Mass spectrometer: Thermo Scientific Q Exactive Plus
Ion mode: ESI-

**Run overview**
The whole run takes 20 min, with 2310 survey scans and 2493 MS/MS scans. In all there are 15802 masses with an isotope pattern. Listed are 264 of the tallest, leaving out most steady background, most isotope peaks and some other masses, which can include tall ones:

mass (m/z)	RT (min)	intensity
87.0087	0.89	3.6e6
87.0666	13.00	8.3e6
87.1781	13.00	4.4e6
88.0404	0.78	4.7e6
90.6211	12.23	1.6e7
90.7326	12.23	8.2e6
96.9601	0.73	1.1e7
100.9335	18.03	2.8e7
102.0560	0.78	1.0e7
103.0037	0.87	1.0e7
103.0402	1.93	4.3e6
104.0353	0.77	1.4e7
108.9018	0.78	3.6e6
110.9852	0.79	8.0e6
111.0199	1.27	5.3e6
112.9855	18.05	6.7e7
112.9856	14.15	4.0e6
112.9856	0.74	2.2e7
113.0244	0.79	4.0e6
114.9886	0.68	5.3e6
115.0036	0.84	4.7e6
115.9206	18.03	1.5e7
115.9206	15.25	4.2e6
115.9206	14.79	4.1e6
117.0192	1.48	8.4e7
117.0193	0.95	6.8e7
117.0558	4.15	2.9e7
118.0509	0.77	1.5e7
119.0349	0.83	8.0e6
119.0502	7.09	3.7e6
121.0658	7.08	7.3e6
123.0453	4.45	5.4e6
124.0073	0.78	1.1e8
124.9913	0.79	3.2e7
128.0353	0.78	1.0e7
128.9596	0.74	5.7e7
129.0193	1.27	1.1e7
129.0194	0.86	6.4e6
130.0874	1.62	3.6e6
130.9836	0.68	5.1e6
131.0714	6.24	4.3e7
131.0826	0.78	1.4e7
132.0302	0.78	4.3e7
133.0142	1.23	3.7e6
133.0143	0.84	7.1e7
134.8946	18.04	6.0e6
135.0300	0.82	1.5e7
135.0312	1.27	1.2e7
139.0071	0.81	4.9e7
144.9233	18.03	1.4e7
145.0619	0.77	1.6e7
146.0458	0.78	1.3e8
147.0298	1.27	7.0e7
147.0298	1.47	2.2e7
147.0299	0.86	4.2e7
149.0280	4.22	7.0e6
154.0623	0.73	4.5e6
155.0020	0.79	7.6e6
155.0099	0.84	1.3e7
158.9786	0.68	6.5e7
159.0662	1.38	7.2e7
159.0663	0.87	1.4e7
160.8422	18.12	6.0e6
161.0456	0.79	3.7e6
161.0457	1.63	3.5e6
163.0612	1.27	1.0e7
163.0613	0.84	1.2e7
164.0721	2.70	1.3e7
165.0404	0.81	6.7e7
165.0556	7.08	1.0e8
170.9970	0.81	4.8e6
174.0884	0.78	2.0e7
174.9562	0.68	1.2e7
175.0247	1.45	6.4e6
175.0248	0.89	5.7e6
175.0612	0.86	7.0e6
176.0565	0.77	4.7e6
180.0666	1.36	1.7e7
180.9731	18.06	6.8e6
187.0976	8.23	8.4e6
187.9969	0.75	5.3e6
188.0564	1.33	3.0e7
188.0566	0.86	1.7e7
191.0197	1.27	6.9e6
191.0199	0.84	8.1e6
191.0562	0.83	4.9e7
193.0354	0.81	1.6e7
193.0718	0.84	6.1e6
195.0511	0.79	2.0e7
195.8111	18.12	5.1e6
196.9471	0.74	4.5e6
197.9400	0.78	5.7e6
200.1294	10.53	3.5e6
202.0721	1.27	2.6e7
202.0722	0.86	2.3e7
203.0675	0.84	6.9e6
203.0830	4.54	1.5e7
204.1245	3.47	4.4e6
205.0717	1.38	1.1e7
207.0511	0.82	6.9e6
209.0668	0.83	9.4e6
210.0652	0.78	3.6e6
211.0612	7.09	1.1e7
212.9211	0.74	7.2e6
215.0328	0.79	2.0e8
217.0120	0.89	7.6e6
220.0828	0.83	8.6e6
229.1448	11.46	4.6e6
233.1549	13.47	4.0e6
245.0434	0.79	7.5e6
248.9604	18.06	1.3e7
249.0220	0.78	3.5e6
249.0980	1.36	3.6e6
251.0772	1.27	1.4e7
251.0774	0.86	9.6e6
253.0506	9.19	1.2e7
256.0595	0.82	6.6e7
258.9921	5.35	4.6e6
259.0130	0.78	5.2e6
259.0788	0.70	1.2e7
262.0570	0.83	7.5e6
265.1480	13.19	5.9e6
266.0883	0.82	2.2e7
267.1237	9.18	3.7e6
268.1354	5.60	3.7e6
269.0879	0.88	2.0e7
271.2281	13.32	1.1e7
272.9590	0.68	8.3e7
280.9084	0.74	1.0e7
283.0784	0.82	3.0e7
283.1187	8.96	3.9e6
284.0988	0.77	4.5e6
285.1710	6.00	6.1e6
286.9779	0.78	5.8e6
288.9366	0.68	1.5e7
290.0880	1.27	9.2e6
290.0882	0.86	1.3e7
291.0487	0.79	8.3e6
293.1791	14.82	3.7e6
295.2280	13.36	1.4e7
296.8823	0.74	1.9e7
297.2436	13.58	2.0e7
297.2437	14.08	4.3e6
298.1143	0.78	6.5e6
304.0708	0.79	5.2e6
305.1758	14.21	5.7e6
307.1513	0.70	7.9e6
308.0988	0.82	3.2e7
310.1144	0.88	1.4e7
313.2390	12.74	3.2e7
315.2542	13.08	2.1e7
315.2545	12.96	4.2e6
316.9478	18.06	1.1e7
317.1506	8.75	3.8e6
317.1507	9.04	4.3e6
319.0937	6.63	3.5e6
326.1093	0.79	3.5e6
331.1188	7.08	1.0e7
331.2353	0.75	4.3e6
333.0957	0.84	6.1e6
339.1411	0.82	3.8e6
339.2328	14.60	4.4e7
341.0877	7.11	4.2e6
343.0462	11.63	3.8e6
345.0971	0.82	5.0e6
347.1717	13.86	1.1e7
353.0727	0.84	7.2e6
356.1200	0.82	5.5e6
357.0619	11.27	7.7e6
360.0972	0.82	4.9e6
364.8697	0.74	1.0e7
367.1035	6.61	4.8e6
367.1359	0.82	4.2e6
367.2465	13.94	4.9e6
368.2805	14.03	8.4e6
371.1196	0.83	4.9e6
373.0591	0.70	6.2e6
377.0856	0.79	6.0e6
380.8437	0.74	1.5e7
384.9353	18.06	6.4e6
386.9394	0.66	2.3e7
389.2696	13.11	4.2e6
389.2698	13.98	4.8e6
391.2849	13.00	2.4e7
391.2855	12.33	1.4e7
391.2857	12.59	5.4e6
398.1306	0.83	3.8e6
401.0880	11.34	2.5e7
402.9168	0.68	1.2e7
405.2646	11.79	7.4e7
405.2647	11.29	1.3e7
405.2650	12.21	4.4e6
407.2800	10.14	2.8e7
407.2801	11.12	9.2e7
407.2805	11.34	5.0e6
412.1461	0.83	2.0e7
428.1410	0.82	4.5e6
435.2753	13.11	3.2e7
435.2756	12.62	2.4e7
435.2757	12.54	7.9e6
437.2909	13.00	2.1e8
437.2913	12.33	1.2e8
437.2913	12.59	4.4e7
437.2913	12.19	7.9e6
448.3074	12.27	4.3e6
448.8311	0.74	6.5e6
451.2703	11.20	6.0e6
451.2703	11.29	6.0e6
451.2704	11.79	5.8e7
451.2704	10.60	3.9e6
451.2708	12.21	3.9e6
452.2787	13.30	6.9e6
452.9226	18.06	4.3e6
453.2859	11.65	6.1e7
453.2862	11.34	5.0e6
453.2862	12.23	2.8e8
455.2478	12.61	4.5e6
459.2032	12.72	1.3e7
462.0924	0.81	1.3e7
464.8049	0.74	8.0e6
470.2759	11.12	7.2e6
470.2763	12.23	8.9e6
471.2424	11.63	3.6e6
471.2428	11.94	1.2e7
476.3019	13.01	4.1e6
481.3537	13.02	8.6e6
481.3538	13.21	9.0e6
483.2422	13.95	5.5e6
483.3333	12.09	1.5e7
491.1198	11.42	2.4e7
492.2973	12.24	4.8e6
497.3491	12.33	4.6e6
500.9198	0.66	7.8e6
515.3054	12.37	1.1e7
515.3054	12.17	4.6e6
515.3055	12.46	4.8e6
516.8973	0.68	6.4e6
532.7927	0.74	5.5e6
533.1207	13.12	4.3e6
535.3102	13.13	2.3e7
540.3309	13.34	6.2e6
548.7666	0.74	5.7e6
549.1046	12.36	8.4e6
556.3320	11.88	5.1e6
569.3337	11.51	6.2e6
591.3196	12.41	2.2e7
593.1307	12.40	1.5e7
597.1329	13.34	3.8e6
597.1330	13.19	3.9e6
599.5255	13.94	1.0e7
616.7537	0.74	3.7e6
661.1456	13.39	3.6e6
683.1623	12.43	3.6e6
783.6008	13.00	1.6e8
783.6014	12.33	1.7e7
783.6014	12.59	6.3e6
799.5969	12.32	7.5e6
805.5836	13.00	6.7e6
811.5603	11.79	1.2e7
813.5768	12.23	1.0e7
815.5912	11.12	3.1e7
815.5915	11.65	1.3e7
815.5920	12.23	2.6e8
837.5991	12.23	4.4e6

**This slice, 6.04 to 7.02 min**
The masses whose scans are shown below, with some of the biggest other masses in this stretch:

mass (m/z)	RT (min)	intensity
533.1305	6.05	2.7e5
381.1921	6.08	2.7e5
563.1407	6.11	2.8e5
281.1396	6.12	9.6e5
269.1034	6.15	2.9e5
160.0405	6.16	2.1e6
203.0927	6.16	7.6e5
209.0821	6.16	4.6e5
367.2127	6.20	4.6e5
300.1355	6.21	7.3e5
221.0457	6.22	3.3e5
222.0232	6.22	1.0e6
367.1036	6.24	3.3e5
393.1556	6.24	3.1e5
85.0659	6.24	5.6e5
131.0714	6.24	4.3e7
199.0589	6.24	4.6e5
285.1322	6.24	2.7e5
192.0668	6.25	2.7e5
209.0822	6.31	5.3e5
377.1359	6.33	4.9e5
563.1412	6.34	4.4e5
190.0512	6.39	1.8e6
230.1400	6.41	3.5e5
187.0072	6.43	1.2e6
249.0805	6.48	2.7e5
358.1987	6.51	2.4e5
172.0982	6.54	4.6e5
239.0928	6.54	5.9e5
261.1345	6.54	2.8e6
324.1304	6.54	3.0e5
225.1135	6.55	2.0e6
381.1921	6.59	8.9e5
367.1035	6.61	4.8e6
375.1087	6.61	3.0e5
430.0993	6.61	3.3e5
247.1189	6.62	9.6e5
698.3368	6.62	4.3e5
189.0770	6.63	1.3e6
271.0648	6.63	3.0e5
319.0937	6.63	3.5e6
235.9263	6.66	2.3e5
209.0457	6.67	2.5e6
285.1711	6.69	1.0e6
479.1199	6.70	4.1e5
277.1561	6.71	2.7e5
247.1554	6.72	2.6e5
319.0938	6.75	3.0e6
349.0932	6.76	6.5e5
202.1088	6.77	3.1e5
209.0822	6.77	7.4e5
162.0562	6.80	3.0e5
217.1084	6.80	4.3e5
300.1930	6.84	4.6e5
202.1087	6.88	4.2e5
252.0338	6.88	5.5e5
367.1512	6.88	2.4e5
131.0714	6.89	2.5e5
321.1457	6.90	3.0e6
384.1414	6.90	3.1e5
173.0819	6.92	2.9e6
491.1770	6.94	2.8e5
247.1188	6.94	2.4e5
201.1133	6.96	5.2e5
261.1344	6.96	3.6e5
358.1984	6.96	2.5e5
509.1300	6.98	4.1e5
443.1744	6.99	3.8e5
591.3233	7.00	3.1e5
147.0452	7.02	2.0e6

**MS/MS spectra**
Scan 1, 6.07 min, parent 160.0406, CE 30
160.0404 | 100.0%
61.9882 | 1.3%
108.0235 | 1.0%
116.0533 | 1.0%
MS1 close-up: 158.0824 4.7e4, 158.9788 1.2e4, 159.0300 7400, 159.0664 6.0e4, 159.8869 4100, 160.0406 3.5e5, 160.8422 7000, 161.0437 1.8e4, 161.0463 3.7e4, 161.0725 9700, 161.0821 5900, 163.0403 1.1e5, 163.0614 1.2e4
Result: The ion is C9H6NO2-.

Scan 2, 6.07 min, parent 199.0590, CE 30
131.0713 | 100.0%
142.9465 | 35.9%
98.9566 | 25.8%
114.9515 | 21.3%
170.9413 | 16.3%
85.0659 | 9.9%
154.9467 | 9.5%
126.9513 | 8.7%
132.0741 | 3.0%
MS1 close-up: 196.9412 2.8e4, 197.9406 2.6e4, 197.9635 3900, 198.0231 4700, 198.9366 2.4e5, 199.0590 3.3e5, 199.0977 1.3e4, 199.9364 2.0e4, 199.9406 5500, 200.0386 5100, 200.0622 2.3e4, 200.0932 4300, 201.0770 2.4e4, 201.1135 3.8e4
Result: C7H12NaO5-; most likely C6H12O3 as [M-H+HCOONa]-. No structure assigned. This ion alone may not settle the call.
Assigned peaks: 131.0713 = C6H11O3-; 85.0659 = C5H9O-

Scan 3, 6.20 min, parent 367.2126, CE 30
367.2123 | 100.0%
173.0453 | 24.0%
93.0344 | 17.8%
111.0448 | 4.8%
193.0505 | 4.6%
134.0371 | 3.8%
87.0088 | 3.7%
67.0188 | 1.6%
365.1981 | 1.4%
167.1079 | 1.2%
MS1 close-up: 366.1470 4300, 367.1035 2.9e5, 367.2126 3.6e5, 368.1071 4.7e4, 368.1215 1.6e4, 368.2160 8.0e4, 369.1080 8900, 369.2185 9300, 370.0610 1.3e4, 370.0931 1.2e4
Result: C20H31O6-; most likely C20H32O6 as [M-H]-. No structure assigned.
Assigned peaks: 367.2123 = C20H31O6- precursor; 193.0505 = C10H9O4-; 173.0453 = C7H9O5-; 167.1079 = C10H15O2-; 134.0371 = C8H6O2-•; 111.0448 = C6H7O2-; 93.0344 = C6H5O-; 87.0088 = C3H3O3-; 67.0188 = C4H3O-

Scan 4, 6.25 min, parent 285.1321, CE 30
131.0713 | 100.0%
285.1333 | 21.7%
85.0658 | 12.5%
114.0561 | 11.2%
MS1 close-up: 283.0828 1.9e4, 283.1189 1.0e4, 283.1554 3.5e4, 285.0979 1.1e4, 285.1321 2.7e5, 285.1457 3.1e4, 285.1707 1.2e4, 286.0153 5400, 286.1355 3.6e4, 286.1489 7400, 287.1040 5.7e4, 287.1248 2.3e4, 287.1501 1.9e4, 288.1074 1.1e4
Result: Appears at about the same time as scan 2, and together they fit one molecule, C6H12O3, as [M-H+HCOONa]- there and [2M+Na-2H]- here. That would make the ion C12H22NaO6-.
Assigned peaks: 285.1333 = C12H22NaO6- precursor; 131.0713 = C6H11O3-; 85.0658 = C5H9O-

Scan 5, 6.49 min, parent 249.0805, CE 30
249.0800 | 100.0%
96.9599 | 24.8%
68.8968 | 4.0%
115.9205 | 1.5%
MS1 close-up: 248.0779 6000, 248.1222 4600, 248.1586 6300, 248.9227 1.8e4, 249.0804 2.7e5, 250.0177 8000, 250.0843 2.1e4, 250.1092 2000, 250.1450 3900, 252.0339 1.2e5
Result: Ion formula probably C10H17O5S-.
Assigned peaks: 249.0800 = C10H17O5S- precursor; 96.9599 = HO4S-

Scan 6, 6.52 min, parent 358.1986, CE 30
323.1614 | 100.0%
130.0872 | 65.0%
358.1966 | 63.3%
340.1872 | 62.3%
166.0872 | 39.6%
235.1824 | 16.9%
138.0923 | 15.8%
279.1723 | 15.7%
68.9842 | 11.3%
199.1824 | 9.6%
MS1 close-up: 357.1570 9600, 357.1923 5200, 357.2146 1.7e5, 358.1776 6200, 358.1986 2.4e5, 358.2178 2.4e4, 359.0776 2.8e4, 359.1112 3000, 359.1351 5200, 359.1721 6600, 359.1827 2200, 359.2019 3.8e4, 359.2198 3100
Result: [M-H]- of C16H29N3O6; a weak lead is Asp-Ile-Leu, CCC(C)C(NC(=O)C(N)CC(=O)O)C(=O)NC(CC(C)C)C(=O)O or something close to it.
Assigned peaks: 358.1966 = C16H28N3O6- precursor; 340.1872 = C16H26N3O5-; 323.1614 = C16H23N2O5-; 279.1723 = C15H23N2O3-; 235.1824 = C14H23N2O-; 199.1824 = C11H23N2O-; 166.0872 = C9H12NO2-; 138.0923 = C8H12NO-; 130.0872 = C6H12NO2-
Chance of each structure for C16H29N3O6 [M-H]-: Asp-Ile-Leu, CCC(C)C(NC(=O)C(N)CC(=O)O)C(=O)NC(CC(C)C)C(=O)O: 8%; Asp-Ile-Ile, CCC(C)C(NC(=O)C(NC(=O)C(N)CC(=O)O)C(C)CC)C(=O)O: 6%; Asp-Leu-Ile, CCC(C)C(NC(=O)C(CC(C)C)NC(=O)C(N)CC(=O)O)C(=O)O: 6%; other: 80%

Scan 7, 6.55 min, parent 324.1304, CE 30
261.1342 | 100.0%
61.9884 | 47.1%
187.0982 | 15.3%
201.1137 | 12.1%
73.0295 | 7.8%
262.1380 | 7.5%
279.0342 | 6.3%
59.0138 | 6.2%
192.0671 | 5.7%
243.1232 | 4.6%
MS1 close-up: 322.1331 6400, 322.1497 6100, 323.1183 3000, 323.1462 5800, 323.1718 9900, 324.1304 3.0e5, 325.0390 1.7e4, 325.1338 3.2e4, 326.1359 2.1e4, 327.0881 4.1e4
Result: Ion formula probably C12H22NO9-.

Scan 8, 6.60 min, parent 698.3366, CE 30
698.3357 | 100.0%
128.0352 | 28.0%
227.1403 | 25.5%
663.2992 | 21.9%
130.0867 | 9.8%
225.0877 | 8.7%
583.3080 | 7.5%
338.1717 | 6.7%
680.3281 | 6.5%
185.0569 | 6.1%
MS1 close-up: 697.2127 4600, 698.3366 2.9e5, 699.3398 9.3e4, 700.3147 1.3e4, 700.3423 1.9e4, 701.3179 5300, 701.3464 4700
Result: Losses from the precursor: H2O + NH3 to 663.2992.

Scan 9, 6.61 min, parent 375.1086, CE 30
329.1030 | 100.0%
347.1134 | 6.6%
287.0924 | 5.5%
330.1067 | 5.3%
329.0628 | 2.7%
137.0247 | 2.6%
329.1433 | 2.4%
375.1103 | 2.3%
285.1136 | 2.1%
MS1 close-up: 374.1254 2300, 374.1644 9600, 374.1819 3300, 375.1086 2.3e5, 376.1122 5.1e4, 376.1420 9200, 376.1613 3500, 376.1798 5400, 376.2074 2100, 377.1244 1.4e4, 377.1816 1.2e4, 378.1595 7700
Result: The ion is C19H19O8-.
Assigned peaks: 375.1103 = C19H19O8- precursor; 347.1134 = C18H19O7-; 329.1030 = C18H17O6-; 287.0924 = C16H15O5-

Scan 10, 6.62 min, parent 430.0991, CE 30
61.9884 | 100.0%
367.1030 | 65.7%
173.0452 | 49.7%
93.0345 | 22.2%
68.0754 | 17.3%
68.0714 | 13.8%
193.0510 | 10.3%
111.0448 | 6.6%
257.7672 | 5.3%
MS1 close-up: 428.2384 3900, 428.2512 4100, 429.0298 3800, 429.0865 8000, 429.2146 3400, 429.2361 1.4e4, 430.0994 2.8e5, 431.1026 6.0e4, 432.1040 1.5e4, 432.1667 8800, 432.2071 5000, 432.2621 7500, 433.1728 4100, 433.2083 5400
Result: Formula only (level 4): ion C17H20NO12-; adduct uncertain.
Assigned peaks: 193.0510 = C10H9O4-; 173.0452 = C7H9O5-; 111.0448 = C6H7O2-; 93.0345 = C6H5O-

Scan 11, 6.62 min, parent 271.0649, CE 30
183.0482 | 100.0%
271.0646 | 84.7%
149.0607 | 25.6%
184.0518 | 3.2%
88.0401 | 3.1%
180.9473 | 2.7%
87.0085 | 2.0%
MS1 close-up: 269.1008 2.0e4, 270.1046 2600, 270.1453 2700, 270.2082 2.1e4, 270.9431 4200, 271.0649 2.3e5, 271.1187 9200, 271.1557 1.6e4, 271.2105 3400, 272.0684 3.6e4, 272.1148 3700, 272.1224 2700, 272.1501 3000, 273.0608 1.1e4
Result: Tentative formulas, best first: C12H15O5S-, score 0.79. The first would be C12H16O5S as [M-H]-. Assuming C12H15O5S-: assigned product ions: 183.0482 C9H11O2S-, 149.0607 C9H9O2-.

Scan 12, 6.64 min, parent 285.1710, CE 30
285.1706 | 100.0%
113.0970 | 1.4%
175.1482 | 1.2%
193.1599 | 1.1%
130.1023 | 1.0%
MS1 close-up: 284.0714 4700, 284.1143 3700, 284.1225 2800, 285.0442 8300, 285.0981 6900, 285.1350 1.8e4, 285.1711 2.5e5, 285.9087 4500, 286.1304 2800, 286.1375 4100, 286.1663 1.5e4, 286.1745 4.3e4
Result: The ion is C15H25O5-.
Assigned peaks: 285.1706 = C15H25O5- precursor; 193.1599 = C13H21O-; 175.1482 = C13H19-; 113.0970 = C7H13O-
Chance of each structure for C15H26O5 [M-H]-: CCC(C=CCC1C(O)CC(O)C1CO)CCC(=O)O: 6%; CC(CCCC1(C)OCC2(CCO)CCC1O2)C(=O)O: 5%; CC1CC(CO)C(CO)C(O)C2CC(C)(C(=O)O)CC12 (in silico): 3%; other: 86%

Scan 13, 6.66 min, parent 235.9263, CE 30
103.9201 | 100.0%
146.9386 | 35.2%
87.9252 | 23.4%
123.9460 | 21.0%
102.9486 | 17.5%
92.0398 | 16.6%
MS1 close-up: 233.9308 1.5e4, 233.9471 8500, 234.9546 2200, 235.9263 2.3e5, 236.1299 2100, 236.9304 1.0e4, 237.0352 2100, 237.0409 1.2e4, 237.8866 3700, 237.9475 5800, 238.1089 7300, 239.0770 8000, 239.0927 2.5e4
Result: Likely inorganic or metal-containing ion.

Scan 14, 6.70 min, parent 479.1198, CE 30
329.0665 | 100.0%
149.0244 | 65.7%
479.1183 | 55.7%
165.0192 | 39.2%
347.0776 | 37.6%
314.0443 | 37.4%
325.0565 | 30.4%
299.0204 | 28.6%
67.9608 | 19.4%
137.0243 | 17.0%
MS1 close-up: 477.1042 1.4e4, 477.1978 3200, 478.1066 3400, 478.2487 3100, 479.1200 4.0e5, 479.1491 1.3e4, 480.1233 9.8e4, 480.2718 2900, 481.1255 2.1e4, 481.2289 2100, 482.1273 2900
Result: C22H23O12-; most likely C22H24O12 as [M-H]-. No structure assigned.
Assigned peaks: 479.1183 = C22H23O12- precursor; 347.0776 = C17H15O8-; 329.0665 = C17H13O7-; 325.0565 = C14H13O9-; 314.0443 = C16H10O7-•; 165.0192 = C8H5O4-; 149.0244 = C8H5O3-; 137.0243 = C7H5O3-

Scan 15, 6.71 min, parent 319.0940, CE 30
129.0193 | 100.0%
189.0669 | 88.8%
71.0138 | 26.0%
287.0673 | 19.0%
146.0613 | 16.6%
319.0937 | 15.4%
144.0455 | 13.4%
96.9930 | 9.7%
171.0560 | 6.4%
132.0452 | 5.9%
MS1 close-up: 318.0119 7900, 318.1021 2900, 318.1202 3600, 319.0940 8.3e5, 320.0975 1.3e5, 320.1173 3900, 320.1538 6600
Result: The ion is C15H15N2O6-.
Assigned peaks: 319.0937 = C15H15N2O6- precursor; 287.0673 = C14H11N2O5-; 189.0669 = C10H9N2O2-; 171.0560 = C10H7N2O-; 146.0613 = C9H8NO-; 144.0455 = C9H6NO-; 132.0452 = C8H6NO-; 129.0193 = C5H5O4-; 96.9930 = C4HO3-; 71.0138 = C3H3O2-

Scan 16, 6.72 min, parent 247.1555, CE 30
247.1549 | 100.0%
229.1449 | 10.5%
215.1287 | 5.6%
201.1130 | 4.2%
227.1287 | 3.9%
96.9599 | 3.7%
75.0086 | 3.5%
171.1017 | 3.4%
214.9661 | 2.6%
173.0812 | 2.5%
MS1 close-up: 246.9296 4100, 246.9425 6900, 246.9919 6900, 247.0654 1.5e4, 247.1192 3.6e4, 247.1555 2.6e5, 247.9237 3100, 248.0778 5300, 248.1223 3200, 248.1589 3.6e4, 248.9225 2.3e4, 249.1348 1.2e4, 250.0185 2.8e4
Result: C12H23O5-; most likely C12H24O5 as [M-H]-. No structure assigned.
Assigned peaks: 247.1549 = C12H23O5- precursor; 229.1449 = C12H21O4-; 215.1287 = C11H19O4-; 201.1130 = C10H17O4-; 173.0812 = C8H13O4-; 171.1017 = C9H15O3-; 75.0086 = C2H3O3-
Chance of each structure for C12H24O5 [M-H]-: O=C(O)CCCCCCCC(O)C(O)CCO (in silico): 12%; CC(O)C(O)C(O)CCCCCCCC(=O)O (in silico): 6%; other: 82%

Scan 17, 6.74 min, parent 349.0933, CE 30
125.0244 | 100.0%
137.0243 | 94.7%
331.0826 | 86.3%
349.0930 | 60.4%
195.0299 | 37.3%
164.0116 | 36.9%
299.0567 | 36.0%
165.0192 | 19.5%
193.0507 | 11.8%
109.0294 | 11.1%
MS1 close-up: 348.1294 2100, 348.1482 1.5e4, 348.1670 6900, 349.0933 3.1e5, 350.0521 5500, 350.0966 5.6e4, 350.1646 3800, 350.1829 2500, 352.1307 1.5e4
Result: C17H17O8-; most likely C17H18O8 as [M-H]-. No structure assigned.
Assigned peaks: 349.0930 = C17H17O8- precursor; 331.0826 = C17H15O7-; 299.0567 = C16H11O6-; 195.0299 = C9H7O5-; 193.0507 = C10H9O4-; 165.0192 = C8H5O4-; 137.0243 = C7H5O3-; 125.0244 = C6H5O3-; 109.0294 = C6H5O2-
Chance of each structure for C17H18O8 [M-H]-: COc1cc(OC)c2c(c1)OC(c1cc(O)c(O)c(O)c1)C(O)C2O: 6%; COc1cc(C2(O)Oc3cc(O)cc(O)c3CC2O)cc(OC)c1O (in silico): 5%; other: 89%

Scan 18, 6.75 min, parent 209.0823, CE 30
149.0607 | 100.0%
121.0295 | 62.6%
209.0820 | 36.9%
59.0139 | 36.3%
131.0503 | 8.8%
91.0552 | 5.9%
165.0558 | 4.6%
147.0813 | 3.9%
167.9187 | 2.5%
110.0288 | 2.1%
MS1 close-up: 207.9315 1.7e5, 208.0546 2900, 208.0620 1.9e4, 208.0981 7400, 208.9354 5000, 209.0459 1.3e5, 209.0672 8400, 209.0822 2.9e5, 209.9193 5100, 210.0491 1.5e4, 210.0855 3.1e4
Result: The ion is C11H13O4-.
Assigned peaks: 209.0820 = C11H13O4- precursor; 165.0558 = C9H9O3-; 149.0607 = C9H9O2-; 131.0503 = C9H7O-; 121.0295 = C7H5O2-; 91.0552 = C7H7-; 59.0139 = C2H3O2-

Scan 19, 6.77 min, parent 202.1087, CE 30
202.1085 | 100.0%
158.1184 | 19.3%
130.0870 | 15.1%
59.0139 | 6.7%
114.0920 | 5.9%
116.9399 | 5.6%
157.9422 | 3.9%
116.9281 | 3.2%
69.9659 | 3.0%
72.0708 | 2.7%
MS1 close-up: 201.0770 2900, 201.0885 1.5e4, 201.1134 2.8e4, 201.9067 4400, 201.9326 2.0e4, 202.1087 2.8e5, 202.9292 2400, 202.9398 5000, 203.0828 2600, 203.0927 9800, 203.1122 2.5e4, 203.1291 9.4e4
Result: C9H16NO4-; most likely C9H17NO4 as [M-H]-. No structure assigned.
Assigned peaks: 202.1085 = C9H16NO4- precursor; 158.1184 = C8H16NO2-; 130.0870 = C6H12NO2-; 114.0920 = C6H12NO-; 59.0139 = C2H3O2-
Chance of each structure for C9H17NO4 [M-H]-: N-Lactoyl-leucine (N-Lac-Leu), CC(C)CC(NC(=O)C(C)O)C(=O)O: 16%; other: 84%

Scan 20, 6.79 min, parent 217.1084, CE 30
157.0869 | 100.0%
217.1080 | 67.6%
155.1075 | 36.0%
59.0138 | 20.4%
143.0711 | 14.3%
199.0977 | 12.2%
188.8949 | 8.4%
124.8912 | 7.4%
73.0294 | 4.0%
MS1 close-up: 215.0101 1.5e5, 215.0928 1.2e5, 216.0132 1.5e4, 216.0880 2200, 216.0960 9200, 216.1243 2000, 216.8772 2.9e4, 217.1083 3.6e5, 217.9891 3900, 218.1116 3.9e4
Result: The ion is C10H17O5-.
Assigned peaks: 217.1080 = C10H17O5- precursor; 199.0977 = C10H15O4-; 157.0869 = C8H13O3-; 155.1075 = C9H15O2-; 143.0711 = C7H11O3-; 73.0294 = C3H5O2-; 59.0138 = C2H3O2-

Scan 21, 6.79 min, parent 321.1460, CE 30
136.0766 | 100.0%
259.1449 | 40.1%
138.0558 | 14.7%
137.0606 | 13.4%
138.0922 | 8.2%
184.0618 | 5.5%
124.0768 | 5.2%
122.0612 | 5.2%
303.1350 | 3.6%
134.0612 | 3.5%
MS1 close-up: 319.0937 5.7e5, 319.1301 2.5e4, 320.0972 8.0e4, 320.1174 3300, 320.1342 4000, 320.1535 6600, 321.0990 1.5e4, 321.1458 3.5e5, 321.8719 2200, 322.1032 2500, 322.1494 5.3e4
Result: C16H21N2O5-; most likely C16H22N2O5 as [M-H]-. No structure assigned.
Assigned peaks: 259.1449 = C15H19N2O2-; 184.0618 = C8H10NO4-; 138.0922 = C8H12NO-; 138.0558 = C7H8NO2-; 137.0606 = C8H9O2-; 136.0766 = C8H10NO-; 124.0768 = C7H10NO-; 122.0612 = C7H8NO-

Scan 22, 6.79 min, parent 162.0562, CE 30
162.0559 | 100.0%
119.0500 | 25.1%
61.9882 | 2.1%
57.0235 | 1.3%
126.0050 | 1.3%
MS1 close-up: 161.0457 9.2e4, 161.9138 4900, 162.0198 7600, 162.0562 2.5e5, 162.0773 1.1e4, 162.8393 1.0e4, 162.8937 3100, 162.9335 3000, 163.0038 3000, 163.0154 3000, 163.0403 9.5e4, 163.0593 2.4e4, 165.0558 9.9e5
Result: C9H8NO2-; most likely C9H9NO2 as [M-H]-. No structure assigned.
Assigned peaks: 162.0559 = C9H8NO2- precursor; 119.0500 = C8H7O-

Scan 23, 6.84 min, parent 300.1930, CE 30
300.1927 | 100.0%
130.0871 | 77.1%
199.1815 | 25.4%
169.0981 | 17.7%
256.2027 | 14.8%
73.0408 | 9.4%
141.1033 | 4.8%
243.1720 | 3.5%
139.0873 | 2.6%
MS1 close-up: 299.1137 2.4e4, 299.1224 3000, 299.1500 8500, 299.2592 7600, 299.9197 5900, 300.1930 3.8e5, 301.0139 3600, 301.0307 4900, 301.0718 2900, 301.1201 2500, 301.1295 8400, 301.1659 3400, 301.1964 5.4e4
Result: The ion is C14H26N3O4-.
Assigned peaks: 300.1927 = C14H26N3O4- precursor; 256.2027 = C13H26N3O2-; 243.1720 = C12H23N2O3-; 199.1815 = C11H23N2O-; 169.0981 = C8H13N2O2-; 141.1033 = C7H13N2O-; 130.0871 = C6H12NO2-; 73.0408 = C2H5N2O-

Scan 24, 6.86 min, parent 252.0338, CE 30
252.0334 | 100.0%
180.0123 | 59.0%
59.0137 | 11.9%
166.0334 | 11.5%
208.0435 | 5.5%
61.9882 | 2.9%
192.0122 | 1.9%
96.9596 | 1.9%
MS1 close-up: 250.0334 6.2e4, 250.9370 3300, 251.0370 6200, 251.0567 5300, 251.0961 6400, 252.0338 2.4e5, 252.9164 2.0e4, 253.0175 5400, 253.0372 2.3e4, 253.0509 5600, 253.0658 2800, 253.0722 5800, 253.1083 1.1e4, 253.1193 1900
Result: C11H10NO4S-; most likely C11H11NO4S as [M-H]-. No structure assigned.
Assigned peaks: 252.0334 = C11H10NO4S- precursor; 208.0435 = C10H10NO2S-; 180.0123 = C8H6NO2S-; 166.0334 = C8H8NOS-; 59.0137 = C2H3O2-
Chance of each structure for C11H11NO4S [M-H]-: Deferitrin, CC1(C(=O)O)CSC(c2ccc(O)cc2O)=N1: 21%; other: 79%

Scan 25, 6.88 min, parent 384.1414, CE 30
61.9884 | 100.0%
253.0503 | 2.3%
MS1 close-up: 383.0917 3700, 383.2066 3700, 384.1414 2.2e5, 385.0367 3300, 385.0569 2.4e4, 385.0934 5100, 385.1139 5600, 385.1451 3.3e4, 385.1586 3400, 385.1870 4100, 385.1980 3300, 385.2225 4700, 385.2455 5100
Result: Appears at about the same time as scan 21, and the two masses fit one molecule, C16H22N2O5, as [M-H]- there and [M+NO3]- here. The ion is then C16H22N3O8-.

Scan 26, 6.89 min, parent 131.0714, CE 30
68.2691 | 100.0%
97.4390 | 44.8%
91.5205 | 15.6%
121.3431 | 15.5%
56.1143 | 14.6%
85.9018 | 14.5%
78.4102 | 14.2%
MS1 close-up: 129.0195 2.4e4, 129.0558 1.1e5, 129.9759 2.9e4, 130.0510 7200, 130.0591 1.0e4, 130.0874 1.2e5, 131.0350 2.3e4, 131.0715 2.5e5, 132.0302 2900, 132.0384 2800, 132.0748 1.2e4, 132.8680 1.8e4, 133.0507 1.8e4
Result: The ion is C6H11O3-. A better scan would help confirm this. Some main peaks are unassigned, so the spectrum may be mixed.

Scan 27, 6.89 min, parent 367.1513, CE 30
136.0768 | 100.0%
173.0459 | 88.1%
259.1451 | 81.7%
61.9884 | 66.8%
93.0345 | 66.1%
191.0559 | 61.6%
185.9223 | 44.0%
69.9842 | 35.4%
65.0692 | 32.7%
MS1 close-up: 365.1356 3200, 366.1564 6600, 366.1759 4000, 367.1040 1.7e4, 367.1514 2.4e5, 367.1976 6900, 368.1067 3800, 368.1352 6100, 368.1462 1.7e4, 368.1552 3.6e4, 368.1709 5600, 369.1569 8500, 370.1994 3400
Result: Appears at about the same time as scan 21, and together they fit one molecule, C16H22N2O5, as [M-H]- there and [M+HCOO]- here. That would make the ion C17H23N2O7-.
Assigned peaks: 259.1451 = C15H19N2O2-; 191.0559 = C7H11O6-; 173.0459 = C7H9O5-; 136.0768 = C8H10NO-; 93.0345 = C6H5O-

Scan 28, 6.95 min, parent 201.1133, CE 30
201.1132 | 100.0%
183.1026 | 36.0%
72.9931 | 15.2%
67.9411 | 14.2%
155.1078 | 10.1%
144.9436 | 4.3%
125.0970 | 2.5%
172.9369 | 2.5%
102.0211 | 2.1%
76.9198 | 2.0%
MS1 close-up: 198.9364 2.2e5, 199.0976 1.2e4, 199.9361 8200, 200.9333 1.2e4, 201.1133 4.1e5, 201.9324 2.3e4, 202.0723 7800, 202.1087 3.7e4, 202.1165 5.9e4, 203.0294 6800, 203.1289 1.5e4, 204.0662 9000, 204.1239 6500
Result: The ion is C10H17O4-.
Assigned peaks: 201.1132 = C10H17O4- precursor; 183.1026 = C10H15O3-; 155.1078 = C9H15O2-; 125.0970 = C8H13O-; 72.9931 = C2HO3-

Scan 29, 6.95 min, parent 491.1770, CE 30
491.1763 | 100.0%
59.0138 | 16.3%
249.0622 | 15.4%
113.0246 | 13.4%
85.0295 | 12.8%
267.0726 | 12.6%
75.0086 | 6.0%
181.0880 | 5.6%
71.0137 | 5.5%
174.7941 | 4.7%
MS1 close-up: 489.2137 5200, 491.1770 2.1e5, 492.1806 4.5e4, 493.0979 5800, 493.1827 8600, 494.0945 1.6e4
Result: Ion formula probably C21H31O13-.
Assigned peaks: 491.1763 = C21H31O13- precursor; 267.0726 = C9H15O9-; 249.0622 = C9H13O8-; 113.0246 = C5H5O3-; 85.0295 = C4H5O2-; 75.0086 = C2H3O3-; 71.0137 = C3H3O2-; 59.0138 = C2H3O2-

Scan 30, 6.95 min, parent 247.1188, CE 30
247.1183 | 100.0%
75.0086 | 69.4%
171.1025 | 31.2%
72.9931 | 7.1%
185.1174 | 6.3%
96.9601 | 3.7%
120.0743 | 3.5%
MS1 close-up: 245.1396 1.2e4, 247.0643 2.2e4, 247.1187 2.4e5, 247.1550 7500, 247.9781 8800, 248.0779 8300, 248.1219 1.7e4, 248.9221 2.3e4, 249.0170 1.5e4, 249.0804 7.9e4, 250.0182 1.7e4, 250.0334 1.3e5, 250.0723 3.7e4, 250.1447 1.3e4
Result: The ion is C11H19O6-.
Assigned peaks: 247.1183 = C11H19O6- precursor; 185.1174 = C10H17O3-; 171.1025 = C9H15O3-; 75.0086 = C2H3O3-; 72.9931 = C2HO3-

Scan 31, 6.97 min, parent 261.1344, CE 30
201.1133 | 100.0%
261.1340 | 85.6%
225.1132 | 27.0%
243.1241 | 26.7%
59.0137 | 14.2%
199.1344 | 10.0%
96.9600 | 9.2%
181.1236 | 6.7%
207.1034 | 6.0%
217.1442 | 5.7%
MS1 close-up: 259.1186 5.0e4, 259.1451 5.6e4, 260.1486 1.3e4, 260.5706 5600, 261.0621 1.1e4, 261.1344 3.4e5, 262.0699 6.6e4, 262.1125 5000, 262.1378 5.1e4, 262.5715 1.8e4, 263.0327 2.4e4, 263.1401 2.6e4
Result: The ion is C12H21O6-.
Assigned peaks: 261.1340 = C12H21O6- precursor; 243.1241 = C12H19O5-; 225.1132 = C12H17O4-; 217.1442 = C11H21O4-; 207.1034 = C12H15O3-; 201.1133 = C10H17O4-; 199.1344 = C11H19O3-; 181.1236 = C11H17O2-; 59.0137 = C2H3O2-

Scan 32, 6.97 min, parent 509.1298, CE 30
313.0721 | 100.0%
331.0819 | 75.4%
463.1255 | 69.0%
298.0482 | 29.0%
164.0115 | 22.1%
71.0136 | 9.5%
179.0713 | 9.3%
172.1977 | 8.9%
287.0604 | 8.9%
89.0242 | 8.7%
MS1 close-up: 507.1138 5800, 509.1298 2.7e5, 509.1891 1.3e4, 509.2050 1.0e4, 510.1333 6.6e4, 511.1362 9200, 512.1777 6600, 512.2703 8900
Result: The ion is C23H25O13-.
Assigned peaks: 463.1255 = C22H23O11-; 331.0819 = C17H15O7-; 313.0721 = C17H13O6-; 298.0482 = C16H10O6-•; 179.0713 = C10H11O3-; 89.0242 = C3H5O3-; 71.0136 = C3H3O2-

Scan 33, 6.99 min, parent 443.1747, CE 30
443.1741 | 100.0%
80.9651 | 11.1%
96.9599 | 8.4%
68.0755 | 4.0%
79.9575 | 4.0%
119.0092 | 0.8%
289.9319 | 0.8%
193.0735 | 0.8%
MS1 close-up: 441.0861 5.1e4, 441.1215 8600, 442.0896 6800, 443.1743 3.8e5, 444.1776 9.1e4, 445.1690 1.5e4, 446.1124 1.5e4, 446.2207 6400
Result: C21H31O8S-; most likely C21H32O8S as [M-H]-. No structure assigned.
Assigned peaks: 443.1741 = C21H31O8S- precursor; 96.9599 = HO4S-; 80.9651 = HO3S-
Chance of each structure for C21H32O8S [M-H]-: CC12CCC(O)CC1CCC1C2C(=O)CC2(C)C1CCC2(O)C(=O)COS(=O)(=O)O (in silico): 12%; other: 88%

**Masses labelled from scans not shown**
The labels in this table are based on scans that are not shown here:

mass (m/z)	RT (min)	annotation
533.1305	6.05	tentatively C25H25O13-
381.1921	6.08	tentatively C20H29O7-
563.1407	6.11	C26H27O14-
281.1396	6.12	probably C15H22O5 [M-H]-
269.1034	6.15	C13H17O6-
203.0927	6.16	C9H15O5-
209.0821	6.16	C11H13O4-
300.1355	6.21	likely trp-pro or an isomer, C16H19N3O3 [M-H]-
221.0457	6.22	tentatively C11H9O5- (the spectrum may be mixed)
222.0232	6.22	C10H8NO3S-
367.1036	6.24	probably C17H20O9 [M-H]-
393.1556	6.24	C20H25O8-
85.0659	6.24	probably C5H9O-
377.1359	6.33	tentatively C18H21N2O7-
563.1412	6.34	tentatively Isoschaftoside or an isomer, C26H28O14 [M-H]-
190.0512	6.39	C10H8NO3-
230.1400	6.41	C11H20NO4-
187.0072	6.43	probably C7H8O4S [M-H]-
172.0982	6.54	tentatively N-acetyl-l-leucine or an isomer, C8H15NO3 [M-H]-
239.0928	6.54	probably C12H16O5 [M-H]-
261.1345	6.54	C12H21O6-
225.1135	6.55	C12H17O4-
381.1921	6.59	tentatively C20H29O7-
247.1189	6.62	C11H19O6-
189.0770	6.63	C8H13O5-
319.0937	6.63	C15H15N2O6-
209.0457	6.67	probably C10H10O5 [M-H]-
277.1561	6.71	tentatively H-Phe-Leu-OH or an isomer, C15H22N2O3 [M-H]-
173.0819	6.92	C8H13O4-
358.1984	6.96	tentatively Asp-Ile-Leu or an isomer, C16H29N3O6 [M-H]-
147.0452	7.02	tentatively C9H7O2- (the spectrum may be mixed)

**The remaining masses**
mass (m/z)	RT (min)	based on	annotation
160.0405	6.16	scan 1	probably C9H6NO2-
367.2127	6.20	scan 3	probably C20H32O6 [M-H]-
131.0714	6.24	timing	probably [M-H]- of the molecule that gives 199.0589 (C6H12O3)
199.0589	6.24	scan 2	probably C6H12O3 [M-H+HCOONa]-
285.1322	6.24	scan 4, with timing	probably [2M+Na-2H]- of the molecule that gives 199.0589 (C6H12O3)
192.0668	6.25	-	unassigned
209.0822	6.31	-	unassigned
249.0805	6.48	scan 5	tentatively C10H17O5S-
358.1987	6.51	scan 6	tentatively Asp-Ile-Leu or an isomer, C16H29N3O6 [M-H]-
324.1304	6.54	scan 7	tentatively C12H22NO9-
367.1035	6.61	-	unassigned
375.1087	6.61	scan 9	C19H19O8-
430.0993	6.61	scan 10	C17H20NO12-
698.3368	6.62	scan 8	unassigned
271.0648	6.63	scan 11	unassigned
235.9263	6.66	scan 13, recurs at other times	probably an inorganic or metal-containing ion (perhaps background, or a peak's tail)
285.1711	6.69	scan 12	C15H25O5-
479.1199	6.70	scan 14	probably C22H24O12 [M-H]-
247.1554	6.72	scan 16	probably C12H24O5 [M-H]-
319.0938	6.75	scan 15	C15H15N2O6-
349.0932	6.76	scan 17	probably C17H18O8 [M-H]-
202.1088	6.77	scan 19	probably C9H17NO4 [M-H]-
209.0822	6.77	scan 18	C11H13O4-
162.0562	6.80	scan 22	probably C9H9NO2 [M-H]-
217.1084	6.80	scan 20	C10H17O5-
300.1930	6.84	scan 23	C14H26N3O4-
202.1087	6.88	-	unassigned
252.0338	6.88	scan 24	probably C11H11NO4S [M-H]-
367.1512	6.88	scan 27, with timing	probably [M+HCOO]- of the molecule that gives 321.1457 (C16H22N2O5)
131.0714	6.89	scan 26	probably C6H11O3- (the spectrum may be mixed)
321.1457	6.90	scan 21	probably C16H22N2O5 [M-H]-
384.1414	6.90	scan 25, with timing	probably [M+NO3]- of the molecule that gives 321.1457 (C16H22N2O5)
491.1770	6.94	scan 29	tentatively C21H31O13-
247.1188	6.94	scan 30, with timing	probably [M+HCOO]- of the molecule that gives 261.1344 (C10H18O4)
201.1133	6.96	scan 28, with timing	probably [M-H]- of the molecule that gives 261.1344 (C10H18O4)
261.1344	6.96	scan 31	C12H21O6-, which with 201.1133 and 247.1188 fits [M+CH3COO]- of C10H18O4
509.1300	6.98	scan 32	C23H25O13-
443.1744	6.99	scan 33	probably C21H32O8S [M-H]-
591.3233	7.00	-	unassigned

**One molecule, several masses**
- At 6.24 min, 3 masses probably come from one molecule, C6H12O3: 199.0589 [M-H+HCOONa]-, 131.0714 [M-H]- and 285.1322 [2M+Na-2H]-.
- At 6.90 min, 3 masses probably come from one molecule, C16H22N2O5: 321.1457 [M-H]-, 367.1512 [M+HCOO]- and 384.1414 [M+NO3]-.
- At 6.96 min, 3 masses probably come from one molecule, C10H18O4: 261.1344 [M+CH3COO]-, 201.1133 [M-H]- and 247.1188 [M+HCOO]-.